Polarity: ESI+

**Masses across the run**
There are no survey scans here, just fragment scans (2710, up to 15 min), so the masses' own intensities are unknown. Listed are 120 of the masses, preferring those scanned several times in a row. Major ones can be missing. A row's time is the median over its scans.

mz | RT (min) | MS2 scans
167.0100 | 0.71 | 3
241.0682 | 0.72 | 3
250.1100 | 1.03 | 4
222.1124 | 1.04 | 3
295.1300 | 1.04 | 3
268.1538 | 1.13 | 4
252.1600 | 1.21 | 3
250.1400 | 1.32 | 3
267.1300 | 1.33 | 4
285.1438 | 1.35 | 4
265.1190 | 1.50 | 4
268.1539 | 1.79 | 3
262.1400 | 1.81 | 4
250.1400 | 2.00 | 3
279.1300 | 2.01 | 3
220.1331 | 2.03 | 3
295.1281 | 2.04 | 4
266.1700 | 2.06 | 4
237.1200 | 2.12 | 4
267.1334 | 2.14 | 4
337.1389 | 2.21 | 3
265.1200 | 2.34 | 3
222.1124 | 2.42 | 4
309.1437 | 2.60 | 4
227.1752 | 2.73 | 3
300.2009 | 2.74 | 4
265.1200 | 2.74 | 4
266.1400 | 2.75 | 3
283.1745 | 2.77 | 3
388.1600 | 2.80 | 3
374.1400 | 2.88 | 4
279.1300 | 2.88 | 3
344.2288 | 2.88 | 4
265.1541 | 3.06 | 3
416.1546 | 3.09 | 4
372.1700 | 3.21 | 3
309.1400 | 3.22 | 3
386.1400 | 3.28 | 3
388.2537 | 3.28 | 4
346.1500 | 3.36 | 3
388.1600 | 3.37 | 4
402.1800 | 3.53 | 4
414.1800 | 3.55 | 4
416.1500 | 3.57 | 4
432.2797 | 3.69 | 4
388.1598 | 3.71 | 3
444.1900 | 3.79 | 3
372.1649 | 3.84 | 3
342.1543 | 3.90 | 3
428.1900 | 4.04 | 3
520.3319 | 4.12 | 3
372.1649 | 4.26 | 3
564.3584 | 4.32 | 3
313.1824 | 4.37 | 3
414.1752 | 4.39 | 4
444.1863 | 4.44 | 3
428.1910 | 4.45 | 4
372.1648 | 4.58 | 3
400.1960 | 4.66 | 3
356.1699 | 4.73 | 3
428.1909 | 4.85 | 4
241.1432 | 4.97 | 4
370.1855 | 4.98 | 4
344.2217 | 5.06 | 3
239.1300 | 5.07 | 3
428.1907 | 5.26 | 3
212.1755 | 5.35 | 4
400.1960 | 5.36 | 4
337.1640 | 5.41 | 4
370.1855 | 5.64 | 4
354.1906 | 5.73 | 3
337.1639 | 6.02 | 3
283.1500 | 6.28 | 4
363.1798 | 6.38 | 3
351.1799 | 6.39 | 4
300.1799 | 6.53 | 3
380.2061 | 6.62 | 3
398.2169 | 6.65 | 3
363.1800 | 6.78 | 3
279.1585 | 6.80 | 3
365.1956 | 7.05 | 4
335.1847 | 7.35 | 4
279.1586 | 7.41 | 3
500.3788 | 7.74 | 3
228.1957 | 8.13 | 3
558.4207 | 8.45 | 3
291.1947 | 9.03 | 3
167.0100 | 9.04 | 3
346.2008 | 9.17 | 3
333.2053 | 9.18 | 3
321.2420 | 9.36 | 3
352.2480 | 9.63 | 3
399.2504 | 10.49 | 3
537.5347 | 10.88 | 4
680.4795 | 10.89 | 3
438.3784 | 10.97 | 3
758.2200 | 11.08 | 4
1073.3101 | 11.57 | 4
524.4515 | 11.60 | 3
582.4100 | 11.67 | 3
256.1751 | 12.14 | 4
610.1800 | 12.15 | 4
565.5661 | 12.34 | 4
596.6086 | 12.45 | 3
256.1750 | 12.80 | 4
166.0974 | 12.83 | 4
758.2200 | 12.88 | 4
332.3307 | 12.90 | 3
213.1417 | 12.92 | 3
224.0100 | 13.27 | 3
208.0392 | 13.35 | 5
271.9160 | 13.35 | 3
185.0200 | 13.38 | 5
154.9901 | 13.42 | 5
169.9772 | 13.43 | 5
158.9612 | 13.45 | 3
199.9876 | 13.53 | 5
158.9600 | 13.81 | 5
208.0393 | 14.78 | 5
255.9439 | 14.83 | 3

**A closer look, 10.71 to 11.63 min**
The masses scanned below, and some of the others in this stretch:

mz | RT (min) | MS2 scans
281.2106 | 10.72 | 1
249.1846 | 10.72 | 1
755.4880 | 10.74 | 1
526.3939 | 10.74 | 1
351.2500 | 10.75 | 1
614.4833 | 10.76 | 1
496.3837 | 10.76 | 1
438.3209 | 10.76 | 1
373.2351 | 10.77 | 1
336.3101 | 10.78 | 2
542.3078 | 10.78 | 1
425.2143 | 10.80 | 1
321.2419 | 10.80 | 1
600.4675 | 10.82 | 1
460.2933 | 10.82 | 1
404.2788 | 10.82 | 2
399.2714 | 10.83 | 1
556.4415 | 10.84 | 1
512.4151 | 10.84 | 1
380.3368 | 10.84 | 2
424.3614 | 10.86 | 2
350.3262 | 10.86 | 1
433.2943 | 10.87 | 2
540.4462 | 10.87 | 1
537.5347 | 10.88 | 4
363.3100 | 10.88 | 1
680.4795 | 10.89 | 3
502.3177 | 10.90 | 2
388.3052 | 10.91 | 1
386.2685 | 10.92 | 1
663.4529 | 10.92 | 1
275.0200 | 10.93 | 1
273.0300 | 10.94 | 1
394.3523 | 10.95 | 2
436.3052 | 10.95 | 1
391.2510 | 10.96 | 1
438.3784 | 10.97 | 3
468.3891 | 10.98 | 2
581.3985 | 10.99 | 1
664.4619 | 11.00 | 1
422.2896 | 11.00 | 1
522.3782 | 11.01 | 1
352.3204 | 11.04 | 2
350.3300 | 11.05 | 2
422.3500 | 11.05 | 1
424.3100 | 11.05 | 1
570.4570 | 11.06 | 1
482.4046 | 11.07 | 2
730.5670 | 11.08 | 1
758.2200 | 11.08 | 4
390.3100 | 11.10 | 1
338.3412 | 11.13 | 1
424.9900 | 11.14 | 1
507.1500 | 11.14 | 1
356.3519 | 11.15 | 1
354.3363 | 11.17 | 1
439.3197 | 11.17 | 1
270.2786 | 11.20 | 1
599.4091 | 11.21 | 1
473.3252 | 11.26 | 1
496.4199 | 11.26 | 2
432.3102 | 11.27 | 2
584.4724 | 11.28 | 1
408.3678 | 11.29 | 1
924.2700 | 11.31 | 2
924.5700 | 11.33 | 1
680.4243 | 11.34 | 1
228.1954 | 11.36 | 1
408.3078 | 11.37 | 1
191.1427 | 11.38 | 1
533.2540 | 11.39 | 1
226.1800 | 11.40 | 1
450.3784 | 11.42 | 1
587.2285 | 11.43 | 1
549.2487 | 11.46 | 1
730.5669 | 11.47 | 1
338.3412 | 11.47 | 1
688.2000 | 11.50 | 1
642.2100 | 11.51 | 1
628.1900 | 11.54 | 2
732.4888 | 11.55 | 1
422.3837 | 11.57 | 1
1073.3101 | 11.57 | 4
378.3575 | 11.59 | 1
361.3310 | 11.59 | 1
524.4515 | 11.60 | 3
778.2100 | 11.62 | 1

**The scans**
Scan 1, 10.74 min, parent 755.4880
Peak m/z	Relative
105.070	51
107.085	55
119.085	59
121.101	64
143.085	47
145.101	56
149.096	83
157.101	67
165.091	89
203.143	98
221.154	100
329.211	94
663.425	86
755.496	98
Candidate ion formulas, none certain: C48H67O7+ 0.50. Small ions: 157.101 C12H13+, 149.096 C10H13O+, 143.085 C11H11+, 119.085 C9H11+, 107.085 C8H11+, 105.070 C8H9+.

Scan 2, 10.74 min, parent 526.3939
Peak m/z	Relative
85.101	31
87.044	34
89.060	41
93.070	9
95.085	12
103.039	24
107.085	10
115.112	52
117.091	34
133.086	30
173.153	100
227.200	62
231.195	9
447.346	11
C26H56NO9+; most likely C26H52O9 as [M+NH4]+. No structure assigned. Confidence 0.99.
Peak formulas, by exact mass:
231.195 C13H27O3+
227.200 C14H27O2+
173.153 C10H21O2+
117.091 C6H13O2+
115.112 C7H15O+
107.085 C8H11+
103.039 C4H7O3+
95.085 C7H11+
93.070 C7H9+
89.060 C4H9O2+
87.044 C4H7O2+
85.101 C6H13+

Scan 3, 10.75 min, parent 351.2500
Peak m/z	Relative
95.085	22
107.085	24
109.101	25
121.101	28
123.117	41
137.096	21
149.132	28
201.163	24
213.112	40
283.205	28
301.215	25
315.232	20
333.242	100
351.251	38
Small ions: 149.132 C11H17+, 137.096 C9H13O+, 123.117 C9H15+, 109.101 C8H13+, 107.085 C8H11+, 95.085 C7H11+.

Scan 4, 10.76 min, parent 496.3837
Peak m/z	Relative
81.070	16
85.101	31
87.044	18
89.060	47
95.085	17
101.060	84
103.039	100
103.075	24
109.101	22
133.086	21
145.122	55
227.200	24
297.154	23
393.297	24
C25H54NO8+; most likely C25H50O8 as [M+NH4]+. No structure assigned. This scan alone may not settle the call. Confidence 0.92.
Peak formulas, by exact mass:
297.154 C12H25O8+ (C13H29N lost)
227.200 C14H27O2+
145.122 C8H17O2+
109.101 C8H13+
103.075 C5H11O2+
103.039 C4H7O3+
101.060 C5H9O2+
95.085 C7H11+
89.060 C4H9O2+
87.044 C4H7O2+
85.101 C6H13+
81.070 C6H9+
Possible structures for C25H50O8 [M+NH4]+ (probability):
CCCCCCCCCCCCCOCCOCCOCCOCCOCCOCC(=O)O 0.25
none of these 0.75

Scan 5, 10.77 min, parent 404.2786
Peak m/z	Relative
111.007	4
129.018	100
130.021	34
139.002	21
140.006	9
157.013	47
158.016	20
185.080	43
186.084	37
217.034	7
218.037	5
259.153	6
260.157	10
Ion formula C24H38NO4+; adduct and structure open. This scan alone may not settle the call. Confidence 0.97.
Peak formulas, by exact mass:
185.080 C9H13O4+
129.018 C5H5O4+
111.007 C5H3O3+

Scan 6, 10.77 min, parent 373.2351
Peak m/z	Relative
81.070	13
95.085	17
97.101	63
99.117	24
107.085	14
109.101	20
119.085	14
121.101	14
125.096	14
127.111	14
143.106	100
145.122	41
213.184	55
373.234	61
Tentative composition C21H34NaO4+. This ion alone may not settle the call. Confidence 0.86.
Peak formulas, by exact mass:
373.234 precursor
213.184 C13H25O2+ (C8H9NaO2 lost)
145.122 C8H17O2+
143.106 C8H15O2+
127.111 C8H15O+
125.096 C8H13O+
119.085 C9H11+
109.101 C8H13+
107.085 C8H11+
99.117 C7H15+
97.101 C7H13+
95.085 C7H11+
81.070 C6H9+

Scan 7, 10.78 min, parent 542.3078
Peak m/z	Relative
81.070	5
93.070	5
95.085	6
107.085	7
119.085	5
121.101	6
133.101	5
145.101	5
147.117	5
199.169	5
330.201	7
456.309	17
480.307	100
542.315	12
Tentative composition C29H45NNaO7+. Confidence 0.62.
Peak formulas, by exact mass:
480.307 C28H43NNaO4+ (CH2O3 lost)
456.309 C26H43NNaO4+ (C3H2O3 lost)
199.169 C12H23O2+
147.117 C11H15+
119.085 C9H11+
107.085 C8H11+
95.085 C7H11+
93.070 C7H9+
81.070 C6H9+

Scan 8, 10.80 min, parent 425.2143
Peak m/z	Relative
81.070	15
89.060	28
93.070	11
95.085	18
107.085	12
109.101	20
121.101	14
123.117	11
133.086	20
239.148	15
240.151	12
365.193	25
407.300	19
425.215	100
C20H34NaO8+; most likely C20H34O8 as [M+Na]+. No structure assigned. This scan alone may not settle the call. Confidence 0.81.
Peak formulas, by exact mass:
425.215 precursor
365.193 C18H30NaO6+ (C2H4O2 lost)
240.151 C17H20O+•
239.148 C10H23O6+ (C10H11NaO2 lost)
123.117 C9H15+
109.101 C8H13+
107.085 C8H11+
95.085 C7H11+
93.070 C7H9+
89.060 C4H9O2+
81.070 C6H9+

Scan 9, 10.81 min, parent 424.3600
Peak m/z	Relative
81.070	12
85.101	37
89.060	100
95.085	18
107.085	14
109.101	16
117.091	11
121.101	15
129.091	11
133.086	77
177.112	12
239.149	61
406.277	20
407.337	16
Small ions: 129.091 C7H13O2+, 117.091 C6H13O2+, 109.101 C8H13+, 107.085 C8H11+, 95.085 C7H11+, 89.060 C4H9O2+, 85.101 C6H13+, 81.070 C6H9+.

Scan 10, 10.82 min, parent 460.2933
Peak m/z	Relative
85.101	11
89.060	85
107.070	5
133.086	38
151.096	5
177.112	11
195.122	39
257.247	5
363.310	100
Likely CCCCCCCCCCCCOCCOCCOCCOCCOS(=O)(=O)O or a close isomer (C20H42O8S, [M+NH4]+). Confidence 0.75. Class: Organic sulfuric acids and derivatives.
Peak formulas, by exact mass:
363.310 C20H43O5+ (H3NO3S lost)
257.247 C16H33O2+
195.122 C8H19O5+
177.112 C8H17O4+
151.096 C6H15O4+
107.070 C4H11O3+
89.060 C4H9O2+
85.101 C6H13+

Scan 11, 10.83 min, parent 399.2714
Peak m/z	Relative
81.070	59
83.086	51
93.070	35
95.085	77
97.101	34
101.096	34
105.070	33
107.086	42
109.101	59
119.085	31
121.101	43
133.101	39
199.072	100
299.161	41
C20H40NaO6+; most likely C20H40O6 as [M+Na]+. No structure assigned. This ion alone may not settle the call. Confidence 0.77.
Peak formulas, by exact mass:
119.085 C9H11+
109.101 C8H13+
107.086 C8H11+
105.070 C8H9+
101.096 C6H13O+
97.101 C7H13+
95.085 C7H11+
93.070 C7H9+
83.086 C6H11+
81.070 C6H9+

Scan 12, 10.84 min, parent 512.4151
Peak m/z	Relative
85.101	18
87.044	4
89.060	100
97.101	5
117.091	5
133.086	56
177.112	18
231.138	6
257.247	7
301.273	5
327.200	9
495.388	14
Likely Dodecylheptaglycol, CCCCCCCCCCCCOCCOCCOCCOCCOCCOCCOCCO or a close isomer (C26H54O8, [M+NH4]+). Confidence 0.70. Class: Organooxygen compounds.
Peak formulas, by exact mass:
495.388 C26H55O8+ (NH3 lost)
327.200 C14H31O8+ (C12H27N lost)
257.247 C16H33O2+
231.138 C15H19O2+
177.112 C8H17O4+
117.091 C6H13O2+
97.101 C7H13+
89.060 C4H9O2+
87.044 C4H7O2+
85.101 C6H13+

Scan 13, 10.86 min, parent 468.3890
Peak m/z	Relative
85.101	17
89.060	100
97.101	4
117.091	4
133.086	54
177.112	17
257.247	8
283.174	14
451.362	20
C24H54NO7+; most likely C24H50O7 as [M+NH4]+. No structure assigned. Confidence 0.82.
Peak formulas, by exact mass:
451.362 C24H51O7+ (NH3 lost)
283.174 C12H27O7+ (C12H27N lost)
257.247 C16H33O2+
117.091 C6H13O2+
97.101 C7H13+
85.101 C6H13+
Possible structures for C24H50O7 [M+NH4]+ (probability):
Hexaethylene glycol monododecyl ether, CCCCCCCCCCCCOCCOCCOCCOCCOCCOCCO 0.38
CCCCCCCCCCC(C)OCCOCCOCCOCCOCCOCCO (in silico) 0.05
none of these 0.57

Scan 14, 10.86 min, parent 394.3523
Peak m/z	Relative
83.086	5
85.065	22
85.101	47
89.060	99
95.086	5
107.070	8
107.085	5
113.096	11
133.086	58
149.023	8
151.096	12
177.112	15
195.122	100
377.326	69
C21H48NO5+; most likely C21H44O5 as [M+NH4]+. No structure assigned. Confidence 0.89.
Peak formulas, by exact mass:
377.326 C21H45O5+ (NH3 lost)
195.122 C8H19O5+ (C13H29N lost)
151.096 C6H15O4+
113.096 C7H13O+
107.085 C8H11+
107.070 C4H11O3+
95.086 C7H11+
85.101 C6H13+
85.065 C5H9O+
83.086 C6H11+
Possible structures for C21H44O5 [M+NH4]+ (probability):
2-[2-[2-(2-tridecoxyethoxy)ethoxy]ethoxy]ethanol, CCCCCCCCCCCCCOCCOCCOCCOCCO 0.13
2-[2-[2-(2-tridecan-7-yloxyethoxy)ethoxy]ethoxy]ethanol, CCCCCCC(CCCCCC)OCCOCCOCCOCCO 0.06
CCCCCCCCCCCC(C)OCCOCCOCCOCCO (in silico) 0.04
none of these 0.77

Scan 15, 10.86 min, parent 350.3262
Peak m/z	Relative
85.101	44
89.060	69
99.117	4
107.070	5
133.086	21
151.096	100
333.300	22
Tentatively 2-[2-(2-tridecoxyethoxy)ethoxy]ethanol, CCCCCCCCCCCCCOCCOCCOCCO or a related isomer (C19H40O4, [M+NH4]+). Confidence 0.57. Class: Organooxygen compounds.
Peak formulas, by exact mass:
333.300 C19H41O4+ (NH3 lost)
151.096 C6H15O4+ (C13H29N lost)
107.070 C4H11O3+
99.117 C7H15+
85.101 C6H13+

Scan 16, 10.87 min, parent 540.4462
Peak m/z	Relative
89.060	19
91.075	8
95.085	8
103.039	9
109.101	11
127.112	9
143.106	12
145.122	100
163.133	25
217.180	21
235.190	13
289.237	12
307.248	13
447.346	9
C28H62NO8+; most likely C28H58O8 as [M+NH4]+. No structure assigned. Confidence 0.91. Class: Organooxygen compounds.
Peak formulas, by exact mass:
307.248 C16H35O5+
289.237 C16H33O4+
235.190 C12H27O4+
217.180 C12H25O3+
163.133 C8H19O3+
145.122 C8H17O2+
143.106 C8H15O2+
127.112 C8H15O+
109.101 C8H13+
103.039 C4H7O3+
95.085 C7H11+
91.075 C4H11O2+
Possible structures for C28H58O8 [M+NH4]+ (probability):
Poly THF n7, OCCCCOCCCCOCCCCOCCCCOCCCCOCCCCOCCCCO 0.23
none of these 0.77

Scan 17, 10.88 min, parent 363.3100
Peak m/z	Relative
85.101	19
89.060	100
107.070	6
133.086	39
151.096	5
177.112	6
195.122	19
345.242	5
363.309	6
Ion formula C20H43O5+; adduct and structure open. Confidence 1.00. Class: Organooxygen compounds.
Peak formulas, by exact mass:
363.309 precursor
195.122 C8H19O5+ (C12H24 lost)
151.096 C6H15O4+
107.070 C4H11O3+
85.101 C6H13+

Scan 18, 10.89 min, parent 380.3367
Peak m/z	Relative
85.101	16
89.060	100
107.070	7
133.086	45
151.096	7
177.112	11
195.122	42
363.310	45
Likely 3,6,9,12-Tetraoxatetracosan-1-ol, CCCCCCCCCCCCOCCOCCOCCOCCO or a close isomer (C20H42O5, [M+NH4]+). Confidence 0.83. Class: Organooxygen compounds.
Peak formulas, by exact mass:
363.310 C20H43O5+ (NH3 lost)
195.122 C8H19O5+ (C12H27N lost)
151.096 C6H15O4+
107.070 C4H11O3+
85.101 C6H13+

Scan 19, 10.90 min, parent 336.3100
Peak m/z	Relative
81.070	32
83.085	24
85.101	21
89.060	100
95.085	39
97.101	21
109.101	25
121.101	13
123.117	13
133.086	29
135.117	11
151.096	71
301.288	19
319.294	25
Likely Triethylene Glycol Monododecyl Ether, CCCCCCCCCCCCOCCOCCOCCO or a close isomer (C18H38O4, [M+NH4]+). Confidence 0.78.
Peak formulas, by exact mass:
151.096 C6H15O4+ (C12H27N lost)
135.117 C10H15+
123.117 C9H15+
109.101 C8H13+
97.101 C7H13+
95.085 C7H11+
85.101 C6H13+
83.085 C6H11+
81.070 C6H9+

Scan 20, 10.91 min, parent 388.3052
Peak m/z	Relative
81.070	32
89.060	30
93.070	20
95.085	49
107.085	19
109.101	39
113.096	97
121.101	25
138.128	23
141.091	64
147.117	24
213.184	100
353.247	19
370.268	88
Tentative composition C21H42NO5+. Confidence 0.65.
Peak formulas, by exact mass:
213.184 C13H25O2+ (C8H17NO3 lost)
147.117 C11H15+
141.091 C8H13O2+
113.096 C7H13O+
109.101 C8H13+
107.085 C8H11+
95.085 C7H11+
93.070 C7H9+
81.070 C6H9+

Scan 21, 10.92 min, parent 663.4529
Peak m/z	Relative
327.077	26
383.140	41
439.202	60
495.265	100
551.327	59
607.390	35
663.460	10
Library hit: Tris(2,4-di-tert-butylphenyl)phosphate; C42H63O4P; [M+H]+; CC(C)(C)c1ccc(OP(=O)(Oc2ccc(C(C)(C)C)cc2C(C)(C)C)Oc2ccc(C(C)(C)C)cc2C(C)(C)C)c(C(C)(C)C)c1. No standard was run, so an isomer is possible.
Peak formulas, by exact mass:
663.460 precursor
607.390 C38H56O4P+ (C4H8 lost)
551.327 C34H48O4P+ (C8H16 lost)
495.265 C30H40O4P+ (C12H24 lost)
439.202 C26H32O4P+
383.140 C22H24O4P+

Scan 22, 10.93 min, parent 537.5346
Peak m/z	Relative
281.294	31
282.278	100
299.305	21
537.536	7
Likely N-[2-(hexadecanoylamino)ethyl]hexadecanamide, CCCCCCCCCCCCCCCC(=O)NCCNC(=O)CCCCCCCCCCCCCCC or a close isomer (C34H68N2O2, [M+H]+). Confidence 0.73. Class: Fatty Acyls.
Peak formulas, by exact mass:
537.536 precursor
299.305 C18H39N2O+
282.278 C18H36NO+
281.294 C18H37N2+

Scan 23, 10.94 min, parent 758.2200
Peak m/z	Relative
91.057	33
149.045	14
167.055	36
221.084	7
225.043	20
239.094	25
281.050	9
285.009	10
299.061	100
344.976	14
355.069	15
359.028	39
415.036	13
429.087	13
Reads as siloxane background ion. Confidence 0.95.

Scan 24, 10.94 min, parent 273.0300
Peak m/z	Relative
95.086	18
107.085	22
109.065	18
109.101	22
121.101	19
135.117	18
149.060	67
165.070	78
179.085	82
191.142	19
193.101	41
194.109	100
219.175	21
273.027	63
No confident match or formula.

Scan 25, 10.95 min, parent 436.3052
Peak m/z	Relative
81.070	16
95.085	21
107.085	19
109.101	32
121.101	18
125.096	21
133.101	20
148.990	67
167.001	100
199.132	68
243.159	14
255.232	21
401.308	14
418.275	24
Ion formula C25H42NO5+; adduct and structure open. This scan alone may not settle the call. Confidence 0.96.
Peak formulas, by exact mass:
255.232 C16H31O2+ (C9H11NO3 lost)
243.159 C13H23O4+ (C12H19NO lost)
199.132 C11H19O3+
125.096 C8H13O+
109.101 C8H13+
107.085 C8H11+
95.085 C7H11+
81.070 C6H9+

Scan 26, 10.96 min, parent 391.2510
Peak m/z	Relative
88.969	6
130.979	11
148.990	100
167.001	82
C20H39O5S+; most likely C20H38O5S as [M+H]+. No structure assigned. Confidence 0.88.
Peak formulas, by exact mass:
167.001 C4H7O5S+
148.990 C4H5O4S+
130.979 C4H3O3S+
88.969 C2HO2S+
Possible structures for C20H38O5S [M+H]+ (probability):
CCCCC(CC)COC(=O)CS(=O)CC(=O)OCC(CC)CCCC (in silico) 0.13
bis(2-ethylhexyl) 2-hydroxysulfanylbutanedioate, CCCCC(CC)COC(=O)CC(SO)C(=O)OCC(CC)CCCC 0.04
none of these 0.83

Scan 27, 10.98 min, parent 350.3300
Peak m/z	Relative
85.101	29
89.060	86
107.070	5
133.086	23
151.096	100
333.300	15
Small ions: 107.070 C4H11O3+, 89.060 C4H9O2+, 85.101 C6H13+.

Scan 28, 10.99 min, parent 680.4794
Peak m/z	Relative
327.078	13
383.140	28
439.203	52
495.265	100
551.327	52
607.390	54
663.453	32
Comes out with scan 21, and together they fit one molecule, C42H63O4P, as [M+H]+ there and [M+NH4]+ here. Tentatively Tris(2,4-di-tert-butylphenyl)phosphate, CC(C)(C)c1ccc(OP(=O)(Oc2ccc(C(C)(C)C)cc2C(C)(C)C)Oc2ccc(C(C)(C)C)cc2C(C)(C)C)c(C(C)(C)C)c1 (C42H63O4P, [M+NH4]+). Confidence 0.53. Class: Organic phosphoric acids and derivatives.
Peak formulas, by exact mass:
663.453 C42H64O4P+ (NH3 lost)
607.390 C38H56O4P+ (C4H11N lost)
551.327 C34H48O4P+ (C8H19N lost)
495.265 C30H40O4P+ (C12H27N lost)
439.203 C26H32O4P+
383.140 C22H24O4P+
327.078 C18H16O4P+
Possible structures for C42H63O4P [M+NH4]+ (probability):
Tris(2,4-di-tert-butylphenyl)phosphate, CC(C)(C)c1ccc(OP(=O)(Oc2ccc(C(C)(C)C)cc2C(C)(C)C)Oc2ccc(C(C)(C)C)cc2C(C)(C)C)c(C(C)(C)C)c1 0.53
none of these 0.47

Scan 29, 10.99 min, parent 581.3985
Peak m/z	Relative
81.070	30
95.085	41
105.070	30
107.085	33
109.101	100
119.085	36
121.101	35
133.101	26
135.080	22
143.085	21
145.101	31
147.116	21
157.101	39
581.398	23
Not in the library, but it fragments like Astaxanthin (CC(C=CC=C(C)C=CC1C(C)C(=O)C(=O)CC1(C)C)=CC=CC=C(C)C=CC=C(C)C=CC1C(C)C(=O)C(=O)CC1(C)C) offset by -15.9949 = -O. That gives C40H52O3 ([M+H]+). The link is tentative.
Peak formulas, by exact mass:
581.398 precursor
157.101 C12H13+
147.116 C11H15+
143.085 C11H11+
135.080 C9H11O+
119.085 C9H11+
109.101 C8H13+
107.085 C8H11+
105.070 C8H9+
95.085 C7H11+
81.070 C6H9+

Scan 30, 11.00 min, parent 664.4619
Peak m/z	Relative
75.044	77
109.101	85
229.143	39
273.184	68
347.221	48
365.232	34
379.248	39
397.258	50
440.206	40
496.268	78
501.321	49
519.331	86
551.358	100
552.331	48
Tentative composition C34H66NO11+. Confidence 0.59.
Peak formulas, by exact mass:
551.358 C31H51O8+
365.232 C21H33O5+
347.221 C21H31O4+
273.184 C18H25O2+
229.143 C12H21O4+
109.101 C8H13+
75.044 C3H7O2+

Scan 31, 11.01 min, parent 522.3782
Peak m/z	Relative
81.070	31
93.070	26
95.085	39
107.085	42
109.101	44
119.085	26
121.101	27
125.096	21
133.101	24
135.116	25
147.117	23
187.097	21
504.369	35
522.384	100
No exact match. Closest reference: alisol A 24-acetate, CC(=O)OC(C(O)CC(C)C1=C2CC(O)C3C4(C)CCC(=O)C(C)(C)C4CCC3(C)C2(C)CC1)C(C)(C)O ([M+NH4]+ 550.4102), shifted by -28.0313 (-C2H4). Formula C30H48O6, [M+NH4]+. The formula is firmer than the structure.
Peak formulas, by exact mass:
522.384 precursor
147.117 C11H15+
135.116 C10H15+
125.096 C8H13O+
119.085 C9H11+
109.101 C8H13+
107.085 C8H11+
95.085 C7H11+
93.070 C7H9+
81.070 C6H9+

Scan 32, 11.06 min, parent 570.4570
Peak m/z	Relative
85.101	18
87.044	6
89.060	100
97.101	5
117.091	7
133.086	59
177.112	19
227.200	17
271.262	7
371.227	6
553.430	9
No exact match. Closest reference: Polidocanol, CCCCCCCCCCCCOCCOCCOCCOCCOCCOCCOCCOCCOCCO ([M+NH4]+ 600.4681), shifted by -30.0106 (-CH2O). Ion C29H64NO9+, neutral C29H60O9. The scaffold is a hypothesis.
Peak formulas, by exact mass:
553.430 C29H61O9+ (NH3 lost)
371.227 C16H35O9+ (C13H29N lost)
271.262 C17H35O2+
177.112 C8H17O4+
117.091 C6H13O2+
97.101 C7H13+
89.060 C4H9O2+
87.044 C4H7O2+
85.101 C6H13+

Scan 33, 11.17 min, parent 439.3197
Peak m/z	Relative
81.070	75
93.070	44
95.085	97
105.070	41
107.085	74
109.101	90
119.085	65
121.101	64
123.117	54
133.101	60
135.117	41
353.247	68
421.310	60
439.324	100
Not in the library, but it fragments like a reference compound (CC(=CCCC(C)C1CCC2(C)C3=CCC4C(C)(C)C(=O)CCC4(C)C3CCC12C)C(=O)O) offset by -16.0313 = -CH4. That gives C29H42O3 ([M+H]+). The link is tentative.
Peak formulas, by exact mass:
439.324 precursor
421.310 C29H41O2+ (H2O lost)
135.117 C10H15+
123.117 C9H15+
119.085 C9H11+
109.101 C8H13+
107.085 C8H11+
105.070 C8H9+
95.085 C7H11+
93.070 C7H9+
81.070 C6H9+

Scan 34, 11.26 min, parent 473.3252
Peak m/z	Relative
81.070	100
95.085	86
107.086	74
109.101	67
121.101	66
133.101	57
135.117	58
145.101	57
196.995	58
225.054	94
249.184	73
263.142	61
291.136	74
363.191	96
Tentative composition C29H45O5+. Confidence 0.82.
Peak formulas, by exact mass:
249.184 C16H25O2+
225.054 C14H9O3+
135.117 C10H15+
109.101 C8H13+
107.086 C8H11+
95.085 C7H11+
81.070 C6H9+

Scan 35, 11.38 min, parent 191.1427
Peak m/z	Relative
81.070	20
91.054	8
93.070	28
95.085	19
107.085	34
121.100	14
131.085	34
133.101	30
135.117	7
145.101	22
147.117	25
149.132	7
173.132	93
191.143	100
Ion formula C13H19O+; adduct and structure open. Confidence 1.00.
Peak formulas, by exact mass:
191.143 precursor
173.132 C13H17+ (H2O lost)
149.132 C11H17+ (C2H2O lost)
147.117 C11H15+ (C2H4O lost)
135.117 C10H15+ (C3H4O lost)
131.085 C10H11+ (C3H8O lost)
107.085 C8H11+ (C5H8O lost)
95.085 C7H11+ (C6H8O lost)
93.070 C7H9+ (C6H10O lost)
91.054 C7H7+ (C6H12O lost)
81.070 C6H9+ (C7H10O lost)

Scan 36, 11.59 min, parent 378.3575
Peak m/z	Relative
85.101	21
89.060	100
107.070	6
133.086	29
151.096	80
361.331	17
Tentatively 2-[2-(2-pentadecoxyethoxy)ethoxy]ethanol, CCCCCCCCCCCCCCCOCCOCCOCCO or a related isomer (C21H44O4, [M+NH4]+). Confidence 0.66. Class: Organooxygen compounds.
Peak formulas, by exact mass:
361.331 C21H45O4+ (NH3 lost)
151.096 C6H15O4+
107.070 C4H11O3+
85.101 C6H13+

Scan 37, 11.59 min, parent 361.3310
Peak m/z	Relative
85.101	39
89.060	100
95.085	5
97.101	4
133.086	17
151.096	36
Elutes with scan 36, and the two masses fit one molecule, C21H44O4, as [M+NH4]+ there and [M+H]+ here. The ion is then C21H45O4+.
Peak formulas, by exact mass:
151.096 C6H15O4+
97.101 C7H13+
95.085 C7H11+
85.101 C6H13+

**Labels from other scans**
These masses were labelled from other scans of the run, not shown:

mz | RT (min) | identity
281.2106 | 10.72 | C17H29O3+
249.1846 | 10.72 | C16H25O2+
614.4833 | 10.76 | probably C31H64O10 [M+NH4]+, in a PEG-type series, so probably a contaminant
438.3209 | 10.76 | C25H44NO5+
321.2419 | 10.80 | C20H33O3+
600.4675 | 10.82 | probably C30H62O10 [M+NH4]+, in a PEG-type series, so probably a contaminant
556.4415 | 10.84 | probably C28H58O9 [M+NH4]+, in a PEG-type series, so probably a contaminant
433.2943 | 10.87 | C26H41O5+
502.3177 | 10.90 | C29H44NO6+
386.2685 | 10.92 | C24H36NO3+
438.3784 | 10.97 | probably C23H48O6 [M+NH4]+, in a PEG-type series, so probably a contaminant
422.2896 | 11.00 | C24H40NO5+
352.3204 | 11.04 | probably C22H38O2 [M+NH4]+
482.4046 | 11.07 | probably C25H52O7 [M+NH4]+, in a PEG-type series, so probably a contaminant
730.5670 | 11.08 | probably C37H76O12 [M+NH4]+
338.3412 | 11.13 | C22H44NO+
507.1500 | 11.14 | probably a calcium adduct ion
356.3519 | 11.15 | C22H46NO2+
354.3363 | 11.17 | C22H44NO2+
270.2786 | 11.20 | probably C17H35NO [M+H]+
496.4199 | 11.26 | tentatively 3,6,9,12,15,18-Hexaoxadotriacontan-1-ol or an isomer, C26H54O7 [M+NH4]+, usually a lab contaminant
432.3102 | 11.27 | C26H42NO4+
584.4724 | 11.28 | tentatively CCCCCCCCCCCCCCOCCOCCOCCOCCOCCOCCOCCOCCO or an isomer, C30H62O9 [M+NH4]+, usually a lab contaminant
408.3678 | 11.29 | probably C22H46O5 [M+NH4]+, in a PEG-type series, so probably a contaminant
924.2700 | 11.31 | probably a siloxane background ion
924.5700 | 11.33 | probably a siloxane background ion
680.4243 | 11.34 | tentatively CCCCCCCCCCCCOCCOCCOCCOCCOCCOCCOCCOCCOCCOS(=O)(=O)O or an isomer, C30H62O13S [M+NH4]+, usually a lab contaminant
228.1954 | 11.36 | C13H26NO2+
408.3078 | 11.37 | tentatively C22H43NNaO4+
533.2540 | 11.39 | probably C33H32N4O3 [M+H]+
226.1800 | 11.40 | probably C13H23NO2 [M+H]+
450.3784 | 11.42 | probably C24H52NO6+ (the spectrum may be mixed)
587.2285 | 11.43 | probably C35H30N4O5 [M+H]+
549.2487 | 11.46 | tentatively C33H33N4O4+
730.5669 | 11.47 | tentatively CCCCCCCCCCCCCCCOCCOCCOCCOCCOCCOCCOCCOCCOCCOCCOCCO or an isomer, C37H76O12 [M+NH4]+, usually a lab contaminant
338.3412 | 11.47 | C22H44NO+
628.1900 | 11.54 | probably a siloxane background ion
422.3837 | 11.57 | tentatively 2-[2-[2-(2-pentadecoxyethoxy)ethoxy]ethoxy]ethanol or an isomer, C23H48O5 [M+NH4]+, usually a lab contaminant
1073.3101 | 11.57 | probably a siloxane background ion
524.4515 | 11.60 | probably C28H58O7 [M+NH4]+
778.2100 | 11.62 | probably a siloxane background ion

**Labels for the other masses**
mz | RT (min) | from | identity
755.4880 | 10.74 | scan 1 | unlabelled
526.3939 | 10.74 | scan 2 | probably C26H52O9 [M+NH4]+
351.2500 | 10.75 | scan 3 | unlabelled
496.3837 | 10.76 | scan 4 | probably C25H50O8 [M+NH4]+
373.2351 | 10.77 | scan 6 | tentatively C21H34NaO4+
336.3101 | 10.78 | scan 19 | likely Triethylene Glycol Monododecyl Ether or an isomer, C18H38O4 [M+NH4]+, usually a lab contaminant
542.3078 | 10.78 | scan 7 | tentatively C29H45NNaO7+
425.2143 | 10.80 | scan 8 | probably C20H34O8 [M+Na]+
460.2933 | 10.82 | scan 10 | likely CCCCCCCCCCCCOCCOCCOCCOCCOS(=O)(=O)O or an isomer, C20H42O8S [M+NH4]+, usually a lab contaminant
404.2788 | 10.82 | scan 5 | probably C24H38NO4+
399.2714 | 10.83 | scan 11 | probably C20H40O6 [M+Na]+
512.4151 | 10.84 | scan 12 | likely Dodecylheptaglycol or an isomer, C26H54O8 [M+NH4]+, usually a lab contaminant
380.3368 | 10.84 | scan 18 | likely 3,6,9,12-Tetraoxatetracosan-1-ol or an isomer, C20H42O5 [M+NH4]+, usually a lab contaminant
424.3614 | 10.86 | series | likely an ethoxylated polymer, one of a series 44.026 Da apart in neutral mass
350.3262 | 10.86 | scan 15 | tentatively 2-[2-(2-tridecoxyethoxy)ethoxy]ethanol or an isomer, C19H40O4 [M+NH4]+, usually a lab contaminant
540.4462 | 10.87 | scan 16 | probably C28H58O8 [M+NH4]+, in a PEG-type series, so probably a contaminant
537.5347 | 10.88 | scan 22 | likely N-[2-(hexadecanoylamino)ethyl]hexadecanamide or an isomer, C34H68N2O2 [M+H]+, usually a lab contaminant
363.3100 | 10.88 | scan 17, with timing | probably [M+H]+ of the molecule that gives 380.3368 (likely 3,6,9,12-Tetraoxatetracosan-1-ol or an isomer), usually a lab contaminant
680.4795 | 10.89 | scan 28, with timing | probably [M+NH4]+ of the molecule that gives 663.4529 (putatively Tris(2,4-di-tert-butylphenyl)phosphate), usually a lab contaminant
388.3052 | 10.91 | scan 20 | tentatively C21H42NO5+
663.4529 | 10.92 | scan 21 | putatively Tris(2,4-di-tert-butylphenyl)phosphate, C42H63O4P [M+H]+, usually a lab contaminant
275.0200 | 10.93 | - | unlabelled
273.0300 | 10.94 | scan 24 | unlabelled
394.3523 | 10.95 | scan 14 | probably C21H44O5 [M+NH4]+, in a PEG-type series, so probably a contaminant
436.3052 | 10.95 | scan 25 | probably C25H42NO5+
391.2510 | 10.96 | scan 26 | probably C20H38O5S [M+H]+
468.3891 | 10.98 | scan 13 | probably C24H50O7 [M+NH4]+, in a PEG-type series, so probably a contaminant
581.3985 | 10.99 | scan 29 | probably C40H52O3 [M+H]+
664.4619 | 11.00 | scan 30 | tentatively C34H66NO11+
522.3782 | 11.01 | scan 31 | probably C30H48O6 [M+NH4]+
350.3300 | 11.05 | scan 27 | unlabelled
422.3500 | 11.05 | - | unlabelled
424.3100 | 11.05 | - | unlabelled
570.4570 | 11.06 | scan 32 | probably C29H60O9 [M+NH4]+, in a PEG-type series, so probably a contaminant
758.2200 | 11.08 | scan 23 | probably a siloxane background ion
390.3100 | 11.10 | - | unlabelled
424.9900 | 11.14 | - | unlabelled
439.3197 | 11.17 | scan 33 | probably C29H42O3 [M+H]+
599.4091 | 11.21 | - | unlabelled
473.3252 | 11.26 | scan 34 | tentatively C29H45O5+
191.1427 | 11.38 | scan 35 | C13H19O+
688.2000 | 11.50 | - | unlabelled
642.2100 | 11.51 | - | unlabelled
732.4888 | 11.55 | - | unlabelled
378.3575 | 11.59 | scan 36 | tentatively 2-[2-(2-pentadecoxyethoxy)ethoxy]ethanol or an isomer, C21H44O4 [M+NH4]+, usually a lab contaminant
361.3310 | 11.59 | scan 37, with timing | probably [M+H]+ of the molecule that gives 378.3575 (tentatively 2-[2-(2-pentadecoxyethoxy)ethoxy]ethanol or an isomer), usually a lab contaminant

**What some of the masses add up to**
- At 10.84 min, 2 masses probably come from one molecule, likely 3,6,9,12-Tetraoxatetracosan-1-ol or an isomer (C20H42O5), usually a lab contaminant: 380.3368 [M+NH4]+ and 363.3100 [M+H]+.
- At 10.92 min, 2 masses probably come from one molecule, putatively Tris(2,4-di-tert-butylphenyl)phosphate (C42H63O4P), usually a lab contaminant: 663.4529 [M+H]+ and 680.4795 [M+NH4]+.
- At 11.59 min, 2 masses probably come from one molecule, tentatively 2-[2-(2-pentadecoxyethoxy)ethoxy]ethanol or an isomer (C21H44O4), usually a lab contaminant: 378.3575 [M+NH4]+ and 361.3310 [M+H]+.